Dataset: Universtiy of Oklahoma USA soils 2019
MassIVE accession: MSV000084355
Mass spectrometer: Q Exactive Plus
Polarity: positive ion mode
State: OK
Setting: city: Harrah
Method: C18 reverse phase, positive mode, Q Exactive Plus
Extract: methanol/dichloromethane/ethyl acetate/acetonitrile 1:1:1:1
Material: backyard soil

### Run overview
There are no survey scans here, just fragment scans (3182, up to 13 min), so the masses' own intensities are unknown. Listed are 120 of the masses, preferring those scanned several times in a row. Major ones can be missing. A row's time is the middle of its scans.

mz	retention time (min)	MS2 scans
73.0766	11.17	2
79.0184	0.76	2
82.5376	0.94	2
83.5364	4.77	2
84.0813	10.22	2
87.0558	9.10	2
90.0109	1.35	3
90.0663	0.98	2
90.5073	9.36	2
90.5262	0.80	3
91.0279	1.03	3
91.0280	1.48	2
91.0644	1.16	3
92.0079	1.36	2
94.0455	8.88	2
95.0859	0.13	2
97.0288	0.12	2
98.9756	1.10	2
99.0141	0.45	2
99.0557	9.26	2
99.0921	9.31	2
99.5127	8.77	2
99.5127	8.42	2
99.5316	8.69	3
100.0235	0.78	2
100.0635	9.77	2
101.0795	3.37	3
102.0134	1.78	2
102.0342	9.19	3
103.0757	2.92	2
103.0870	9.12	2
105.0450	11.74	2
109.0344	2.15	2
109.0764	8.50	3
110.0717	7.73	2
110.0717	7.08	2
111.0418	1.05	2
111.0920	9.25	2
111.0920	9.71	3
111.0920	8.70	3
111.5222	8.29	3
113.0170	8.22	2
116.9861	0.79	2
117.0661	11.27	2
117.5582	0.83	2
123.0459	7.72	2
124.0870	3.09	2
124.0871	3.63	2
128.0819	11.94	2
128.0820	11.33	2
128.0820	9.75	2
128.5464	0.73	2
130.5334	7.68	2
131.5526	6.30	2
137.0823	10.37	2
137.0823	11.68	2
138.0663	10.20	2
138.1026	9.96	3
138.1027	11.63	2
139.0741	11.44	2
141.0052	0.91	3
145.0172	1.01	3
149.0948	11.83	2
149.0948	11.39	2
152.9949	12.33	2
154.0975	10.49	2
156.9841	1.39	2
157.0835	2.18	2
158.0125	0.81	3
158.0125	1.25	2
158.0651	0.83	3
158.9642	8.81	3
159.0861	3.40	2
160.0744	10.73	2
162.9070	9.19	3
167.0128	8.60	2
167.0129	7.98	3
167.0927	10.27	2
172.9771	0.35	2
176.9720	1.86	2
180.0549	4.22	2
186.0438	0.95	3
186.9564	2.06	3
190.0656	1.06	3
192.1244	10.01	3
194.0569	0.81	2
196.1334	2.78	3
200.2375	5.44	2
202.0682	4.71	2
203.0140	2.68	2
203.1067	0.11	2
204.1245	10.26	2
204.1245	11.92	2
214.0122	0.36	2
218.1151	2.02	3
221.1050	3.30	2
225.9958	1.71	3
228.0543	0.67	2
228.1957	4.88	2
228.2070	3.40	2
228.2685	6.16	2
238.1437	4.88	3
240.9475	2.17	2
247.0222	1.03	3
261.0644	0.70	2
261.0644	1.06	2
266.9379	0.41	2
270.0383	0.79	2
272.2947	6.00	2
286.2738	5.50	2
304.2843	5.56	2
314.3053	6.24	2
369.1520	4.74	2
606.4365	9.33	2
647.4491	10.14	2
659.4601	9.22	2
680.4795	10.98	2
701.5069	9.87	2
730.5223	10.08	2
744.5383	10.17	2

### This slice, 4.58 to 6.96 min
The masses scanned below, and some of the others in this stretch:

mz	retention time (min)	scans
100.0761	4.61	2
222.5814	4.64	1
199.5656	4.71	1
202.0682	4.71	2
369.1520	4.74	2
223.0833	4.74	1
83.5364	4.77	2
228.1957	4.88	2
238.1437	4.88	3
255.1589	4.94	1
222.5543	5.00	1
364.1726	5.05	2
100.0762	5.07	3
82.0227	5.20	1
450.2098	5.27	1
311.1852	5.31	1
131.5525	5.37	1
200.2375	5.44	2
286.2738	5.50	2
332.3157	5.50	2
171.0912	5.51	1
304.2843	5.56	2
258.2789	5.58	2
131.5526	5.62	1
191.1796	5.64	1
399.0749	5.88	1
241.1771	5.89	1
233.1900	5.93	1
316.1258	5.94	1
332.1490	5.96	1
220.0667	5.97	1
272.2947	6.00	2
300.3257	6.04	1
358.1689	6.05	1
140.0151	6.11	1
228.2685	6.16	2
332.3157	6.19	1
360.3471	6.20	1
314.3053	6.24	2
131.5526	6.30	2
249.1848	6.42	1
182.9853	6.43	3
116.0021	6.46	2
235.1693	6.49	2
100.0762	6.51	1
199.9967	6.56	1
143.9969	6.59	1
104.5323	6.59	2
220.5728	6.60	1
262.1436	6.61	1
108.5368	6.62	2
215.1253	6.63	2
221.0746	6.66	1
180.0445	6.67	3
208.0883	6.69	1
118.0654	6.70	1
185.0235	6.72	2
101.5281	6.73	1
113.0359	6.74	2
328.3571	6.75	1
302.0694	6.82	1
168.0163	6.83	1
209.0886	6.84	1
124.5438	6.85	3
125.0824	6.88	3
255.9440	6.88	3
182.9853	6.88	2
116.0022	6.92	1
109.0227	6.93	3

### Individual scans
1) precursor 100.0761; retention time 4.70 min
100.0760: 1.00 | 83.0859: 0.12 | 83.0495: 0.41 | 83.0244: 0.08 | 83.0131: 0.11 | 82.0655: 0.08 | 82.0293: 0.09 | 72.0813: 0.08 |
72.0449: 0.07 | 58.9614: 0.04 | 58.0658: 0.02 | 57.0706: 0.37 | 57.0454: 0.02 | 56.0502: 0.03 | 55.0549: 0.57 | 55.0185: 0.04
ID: Ion formula C5H10NO+; adduct and structure open. Confidence 1.00.
Peak formulas, by exact mass: 55.0185 C3H3O+ loss of C2H7N; 55.0549 C4H7+ loss of CH3NO; 56.0502 C3H6N+ loss of C2H4O; 57.0706 C4H9+ loss of HNCO; 72.0449 C3H6NO+ loss of C2H4; 72.0813 C4H10N+ loss of CO; 82.0655 C5H8N+ loss of H2O; 83.0495 C5H7O+ loss of NH3; 100.0760 C5H10NO+ (precursor)

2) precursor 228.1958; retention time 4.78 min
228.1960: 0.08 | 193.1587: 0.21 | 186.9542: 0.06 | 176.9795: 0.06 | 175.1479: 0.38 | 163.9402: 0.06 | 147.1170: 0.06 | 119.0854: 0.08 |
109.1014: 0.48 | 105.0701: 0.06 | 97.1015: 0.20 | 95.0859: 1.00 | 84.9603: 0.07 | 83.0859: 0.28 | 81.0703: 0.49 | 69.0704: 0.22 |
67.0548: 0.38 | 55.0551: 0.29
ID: Ion formula C13H26NO2+; adduct and structure open. Confidence 1.00.
Peak formulas, by exact mass: 55.0551 C4H7+ loss of C9H19NO2; 67.0548 C5H7+ loss of C8H19NO2; 69.0704 C5H9+ loss of C8H17NO2; 81.0703 C6H9+ loss of C7H17NO2; 83.0859 C6H11+ loss of C7H15NO2; 95.0859 C7H11+ loss of C6H15NO2; 97.1015 C7H13+ loss of C6H13NO2; 105.0701 C8H9+; 109.1014 C8H13+ loss of C5H13NO2; 119.0854 C9H11+; 147.1170 C11H15+; 175.1479 C13H19+ loss of 2 H2O + NH3; 193.1587 C13H21O+ loss of H2O + NH3; 228.1960 C13H26NO2+ (precursor)

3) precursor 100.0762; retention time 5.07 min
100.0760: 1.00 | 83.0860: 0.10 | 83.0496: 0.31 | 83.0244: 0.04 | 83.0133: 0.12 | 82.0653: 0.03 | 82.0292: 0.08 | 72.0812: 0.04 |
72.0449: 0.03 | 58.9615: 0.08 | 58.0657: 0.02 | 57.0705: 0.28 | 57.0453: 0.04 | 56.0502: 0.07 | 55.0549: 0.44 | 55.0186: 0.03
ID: C5H10NO+; most likely C5H9NO as [M+H]+. No structure assigned. Confidence 0.72.
Peak formulas, by exact mass: 55.0186 C3H3O+ loss of C2H7N; 55.0549 C4H7+ loss of CH3NO; 56.0502 C3H6N+ loss of C2H4O; 57.0705 C4H9+ loss of HNCO; 72.0449 C3H6NO+ loss of C2H4; 72.0812 C4H10N+ loss of CO; 82.0653 C5H8N+ loss of H2O; 83.0496 C5H7O+ loss of NH3; 100.0760 C5H10NO+ (precursor)

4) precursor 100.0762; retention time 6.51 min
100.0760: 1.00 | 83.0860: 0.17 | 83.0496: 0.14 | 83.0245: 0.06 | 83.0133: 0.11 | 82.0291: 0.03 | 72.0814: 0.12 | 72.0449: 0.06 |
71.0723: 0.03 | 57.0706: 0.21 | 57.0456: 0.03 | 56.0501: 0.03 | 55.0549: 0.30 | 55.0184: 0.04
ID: C5H10NO+; most likely C5H9NO as [M+H]+. No structure assigned. Confidence 0.72.
Peak formulas, by exact mass: 55.0184 C3H3O+ loss of C2H7N; 55.0549 C4H7+ loss of CH3NO; 56.0501 C3H6N+ loss of C2H4O; 57.0706 C4H9+ loss of HNCO; 72.0449 C3H6NO+ loss of C2H4; 72.0814 C4H10N+ loss of CO; 83.0496 C5H7O+ loss of NH3; 100.0760 C5H10NO+ (precursor)

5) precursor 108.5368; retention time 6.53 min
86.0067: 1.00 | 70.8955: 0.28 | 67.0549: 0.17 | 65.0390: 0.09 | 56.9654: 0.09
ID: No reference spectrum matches. No confident formula.

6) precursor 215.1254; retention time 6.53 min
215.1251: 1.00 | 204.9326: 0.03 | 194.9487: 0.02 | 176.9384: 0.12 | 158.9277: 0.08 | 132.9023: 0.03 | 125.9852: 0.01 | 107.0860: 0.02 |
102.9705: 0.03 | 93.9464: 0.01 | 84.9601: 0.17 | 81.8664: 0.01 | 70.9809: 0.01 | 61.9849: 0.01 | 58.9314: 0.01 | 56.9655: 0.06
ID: Reads as inorganic or metal-containing ion. Confidence 0.80.

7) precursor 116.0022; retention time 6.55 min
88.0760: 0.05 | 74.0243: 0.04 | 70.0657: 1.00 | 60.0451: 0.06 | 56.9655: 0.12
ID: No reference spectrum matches. No confident formula.

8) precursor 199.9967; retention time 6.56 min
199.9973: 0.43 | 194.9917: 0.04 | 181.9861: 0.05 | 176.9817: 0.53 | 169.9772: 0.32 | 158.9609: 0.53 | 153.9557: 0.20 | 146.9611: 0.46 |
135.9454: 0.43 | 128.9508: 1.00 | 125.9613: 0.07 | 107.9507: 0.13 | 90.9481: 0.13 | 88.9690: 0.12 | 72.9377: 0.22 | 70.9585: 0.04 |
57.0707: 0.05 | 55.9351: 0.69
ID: Reads as inorganic or metal-containing ion. Confidence 0.80.

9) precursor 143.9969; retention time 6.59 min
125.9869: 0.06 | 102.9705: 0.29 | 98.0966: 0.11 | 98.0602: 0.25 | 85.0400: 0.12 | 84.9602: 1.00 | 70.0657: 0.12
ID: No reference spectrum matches. No confident formula.

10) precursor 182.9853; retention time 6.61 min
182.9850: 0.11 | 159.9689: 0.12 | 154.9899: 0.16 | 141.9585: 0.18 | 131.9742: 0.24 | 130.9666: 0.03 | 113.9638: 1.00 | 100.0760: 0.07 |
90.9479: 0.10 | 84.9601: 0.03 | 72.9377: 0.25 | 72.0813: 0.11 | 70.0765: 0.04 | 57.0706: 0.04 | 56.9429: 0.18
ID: Reads as inorganic or metal-containing ion. Confidence 0.80.

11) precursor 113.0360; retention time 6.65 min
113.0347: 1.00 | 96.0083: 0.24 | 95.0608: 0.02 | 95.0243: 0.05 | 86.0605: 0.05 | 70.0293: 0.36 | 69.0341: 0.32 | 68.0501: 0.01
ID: [M+H]+ of C4H4N2O2; best candidate, uncertain: Uracil, O=c1cc[nH]c(=O)[nH]1. Confidence 0.52.
Peak formulas, by exact mass: 70.0293 C3H4NO+ loss of HNCO; 95.0243 C4H3N2O+ loss of H2O; 96.0083 C4H2NO2+ loss of NH3; 113.0347 C4H5N2O2+ (precursor)
Chance of each structure for C4H4N2O2 [M+H]+: Uracil, O=c1cc[nH]c(=O)[nH]1, p=0.52; not listed, p=0.48

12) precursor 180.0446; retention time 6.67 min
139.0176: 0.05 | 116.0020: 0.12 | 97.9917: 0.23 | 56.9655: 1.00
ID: Reads as calcium adduct ion (CaC6H10N3O+). Confidence 0.59.

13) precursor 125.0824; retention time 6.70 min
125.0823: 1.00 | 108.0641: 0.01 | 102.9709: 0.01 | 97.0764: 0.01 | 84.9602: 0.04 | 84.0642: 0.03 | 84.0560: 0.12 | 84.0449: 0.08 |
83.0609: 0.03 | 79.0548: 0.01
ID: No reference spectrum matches. No confident formula. Small ions: 97.0764 C5H9N2+, 84.0449 C4H6NO+, 83.0609 C4H7N2+, 79.0548 C6H7+.

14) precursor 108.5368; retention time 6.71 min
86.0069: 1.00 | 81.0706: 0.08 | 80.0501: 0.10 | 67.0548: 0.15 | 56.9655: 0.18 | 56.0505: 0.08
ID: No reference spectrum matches. No confident formula.

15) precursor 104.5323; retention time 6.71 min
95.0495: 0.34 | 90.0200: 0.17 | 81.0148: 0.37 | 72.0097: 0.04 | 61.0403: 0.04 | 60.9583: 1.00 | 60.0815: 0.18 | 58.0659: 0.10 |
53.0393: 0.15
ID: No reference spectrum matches. No confident formula.

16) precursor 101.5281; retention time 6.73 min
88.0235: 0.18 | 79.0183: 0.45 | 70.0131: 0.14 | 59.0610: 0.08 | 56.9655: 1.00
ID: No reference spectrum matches. No confident formula.

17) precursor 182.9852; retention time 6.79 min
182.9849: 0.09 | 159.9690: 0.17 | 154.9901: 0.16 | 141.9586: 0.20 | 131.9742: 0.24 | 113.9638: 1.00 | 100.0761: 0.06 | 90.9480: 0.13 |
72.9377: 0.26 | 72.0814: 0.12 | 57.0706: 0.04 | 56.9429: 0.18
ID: Reads as inorganic or metal-containing ion. Confidence 0.80.

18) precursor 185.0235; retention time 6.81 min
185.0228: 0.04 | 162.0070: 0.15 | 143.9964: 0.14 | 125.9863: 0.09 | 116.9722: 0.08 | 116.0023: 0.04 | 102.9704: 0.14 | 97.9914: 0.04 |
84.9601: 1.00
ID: Reads as calcium adduct ion (CaC5H9N2O3+). Confidence 0.93.

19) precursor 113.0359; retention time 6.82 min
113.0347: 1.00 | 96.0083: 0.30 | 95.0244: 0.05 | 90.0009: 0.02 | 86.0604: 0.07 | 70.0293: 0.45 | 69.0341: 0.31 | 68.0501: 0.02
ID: [M+H]+ of C4H4N2O2; best candidate, uncertain: Uracil, O=c1cc[nH]c(=O)[nH]1. Confidence 0.52.
Peak formulas, by exact mass: 70.0293 C3H4NO+ loss of HNCO; 95.0244 C4H3N2O+ loss of H2O; 96.0083 C4H2NO2+ loss of NH3; 113.0347 C4H5N2O2+ (precursor)
Chance of each structure for C4H4N2O2 [M+H]+: Uracil, O=c1cc[nH]c(=O)[nH]1, p=0.52; not listed, p=0.48

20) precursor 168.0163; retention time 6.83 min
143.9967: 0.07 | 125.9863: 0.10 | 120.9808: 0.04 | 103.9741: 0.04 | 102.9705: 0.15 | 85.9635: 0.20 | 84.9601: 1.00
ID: Reads as inorganic or metal-containing ion. Confidence 0.80.

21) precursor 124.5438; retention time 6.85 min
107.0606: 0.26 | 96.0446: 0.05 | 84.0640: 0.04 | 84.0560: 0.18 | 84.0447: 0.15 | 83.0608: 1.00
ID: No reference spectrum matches. No confident formula.

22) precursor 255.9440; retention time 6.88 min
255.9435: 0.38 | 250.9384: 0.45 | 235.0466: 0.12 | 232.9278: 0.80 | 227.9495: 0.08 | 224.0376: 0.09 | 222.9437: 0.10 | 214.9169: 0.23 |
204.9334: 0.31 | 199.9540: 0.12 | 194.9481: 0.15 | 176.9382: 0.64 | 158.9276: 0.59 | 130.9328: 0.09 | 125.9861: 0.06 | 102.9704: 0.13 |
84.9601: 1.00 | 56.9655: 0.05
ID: Reads as inorganic or metal-containing ion. Confidence 0.80.

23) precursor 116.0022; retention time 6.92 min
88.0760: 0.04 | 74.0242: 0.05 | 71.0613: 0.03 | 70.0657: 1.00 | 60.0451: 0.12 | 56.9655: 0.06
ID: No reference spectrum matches. No confident formula.

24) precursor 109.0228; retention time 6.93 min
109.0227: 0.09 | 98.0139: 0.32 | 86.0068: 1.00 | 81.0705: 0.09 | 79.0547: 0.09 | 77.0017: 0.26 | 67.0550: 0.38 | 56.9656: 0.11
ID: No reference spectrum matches. No confident formula.

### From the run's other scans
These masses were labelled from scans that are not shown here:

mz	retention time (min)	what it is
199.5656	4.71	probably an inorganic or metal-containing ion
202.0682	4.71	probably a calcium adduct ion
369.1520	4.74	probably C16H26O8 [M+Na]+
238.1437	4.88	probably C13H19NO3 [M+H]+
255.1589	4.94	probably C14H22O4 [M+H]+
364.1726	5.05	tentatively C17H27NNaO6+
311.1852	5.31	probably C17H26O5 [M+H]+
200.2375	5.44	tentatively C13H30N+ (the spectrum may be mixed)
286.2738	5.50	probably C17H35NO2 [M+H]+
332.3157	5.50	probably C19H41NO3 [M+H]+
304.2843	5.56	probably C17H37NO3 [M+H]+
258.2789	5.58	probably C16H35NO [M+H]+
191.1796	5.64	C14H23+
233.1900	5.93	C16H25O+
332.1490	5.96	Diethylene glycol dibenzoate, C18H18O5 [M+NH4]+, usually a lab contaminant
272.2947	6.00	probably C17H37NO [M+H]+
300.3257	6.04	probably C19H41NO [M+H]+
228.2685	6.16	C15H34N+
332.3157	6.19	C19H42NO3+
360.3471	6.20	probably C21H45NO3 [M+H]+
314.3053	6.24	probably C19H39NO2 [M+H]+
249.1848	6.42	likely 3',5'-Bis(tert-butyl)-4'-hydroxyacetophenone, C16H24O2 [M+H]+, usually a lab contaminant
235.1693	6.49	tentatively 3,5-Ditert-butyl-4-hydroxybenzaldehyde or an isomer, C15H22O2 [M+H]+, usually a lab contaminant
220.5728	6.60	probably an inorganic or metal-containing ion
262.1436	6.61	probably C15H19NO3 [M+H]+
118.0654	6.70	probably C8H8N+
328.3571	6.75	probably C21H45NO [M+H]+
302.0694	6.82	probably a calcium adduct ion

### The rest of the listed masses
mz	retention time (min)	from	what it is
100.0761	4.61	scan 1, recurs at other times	C5H10NO+ (perhaps background, or a peak's tail)
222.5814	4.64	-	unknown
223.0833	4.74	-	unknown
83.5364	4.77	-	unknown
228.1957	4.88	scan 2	C13H26NO2+
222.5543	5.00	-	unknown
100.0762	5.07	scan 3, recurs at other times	probably C5H9NO [M+H]+ (perhaps background, or a peak's tail)
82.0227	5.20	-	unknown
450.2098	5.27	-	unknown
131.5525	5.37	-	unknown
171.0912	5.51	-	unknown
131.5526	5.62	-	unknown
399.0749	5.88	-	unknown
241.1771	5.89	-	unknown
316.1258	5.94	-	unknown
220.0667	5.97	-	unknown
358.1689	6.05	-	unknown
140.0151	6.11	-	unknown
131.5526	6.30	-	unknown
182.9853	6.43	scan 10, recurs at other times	probably an inorganic or metal-containing ion (perhaps background, or a peak's tail)
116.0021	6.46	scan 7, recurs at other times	unknown (perhaps background, or a peak's tail)
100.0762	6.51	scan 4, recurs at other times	probably C5H9NO [M+H]+ (perhaps background, or a peak's tail)
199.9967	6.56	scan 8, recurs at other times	probably an inorganic or metal-containing ion (perhaps background, or a peak's tail)
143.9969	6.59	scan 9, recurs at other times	unknown (perhaps background, or a peak's tail)
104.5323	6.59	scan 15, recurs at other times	unknown (perhaps background, or a peak's tail)
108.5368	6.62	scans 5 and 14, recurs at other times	unknown (perhaps background, or a peak's tail)
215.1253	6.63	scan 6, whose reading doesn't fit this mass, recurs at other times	unknown (perhaps background, or a peak's tail)
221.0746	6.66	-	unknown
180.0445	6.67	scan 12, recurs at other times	probably a calcium adduct ion (perhaps background, or a peak's tail)
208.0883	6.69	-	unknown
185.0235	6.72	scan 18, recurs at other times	probably a calcium adduct ion (perhaps background, or a peak's tail)
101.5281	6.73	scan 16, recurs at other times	unknown (perhaps background, or a peak's tail)
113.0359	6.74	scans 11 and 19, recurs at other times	tentatively Uracil, C4H4N2O2 [M+H]+ (perhaps background, or a peak's tail)
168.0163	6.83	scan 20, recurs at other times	probably an inorganic or metal-containing ion (perhaps background, or a peak's tail)
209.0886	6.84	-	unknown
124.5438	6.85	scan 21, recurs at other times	unknown (perhaps background, or a peak's tail)
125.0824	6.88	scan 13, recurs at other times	unknown (perhaps background, or a peak's tail)
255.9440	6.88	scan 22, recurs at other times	probably an inorganic or metal-containing ion (perhaps background, or a peak's tail)
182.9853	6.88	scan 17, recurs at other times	probably an inorganic or metal-containing ion (perhaps background, or a peak's tail)
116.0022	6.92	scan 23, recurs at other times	unknown (perhaps background, or a peak's tail)
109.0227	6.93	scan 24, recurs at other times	unknown (perhaps background, or a peak's tail)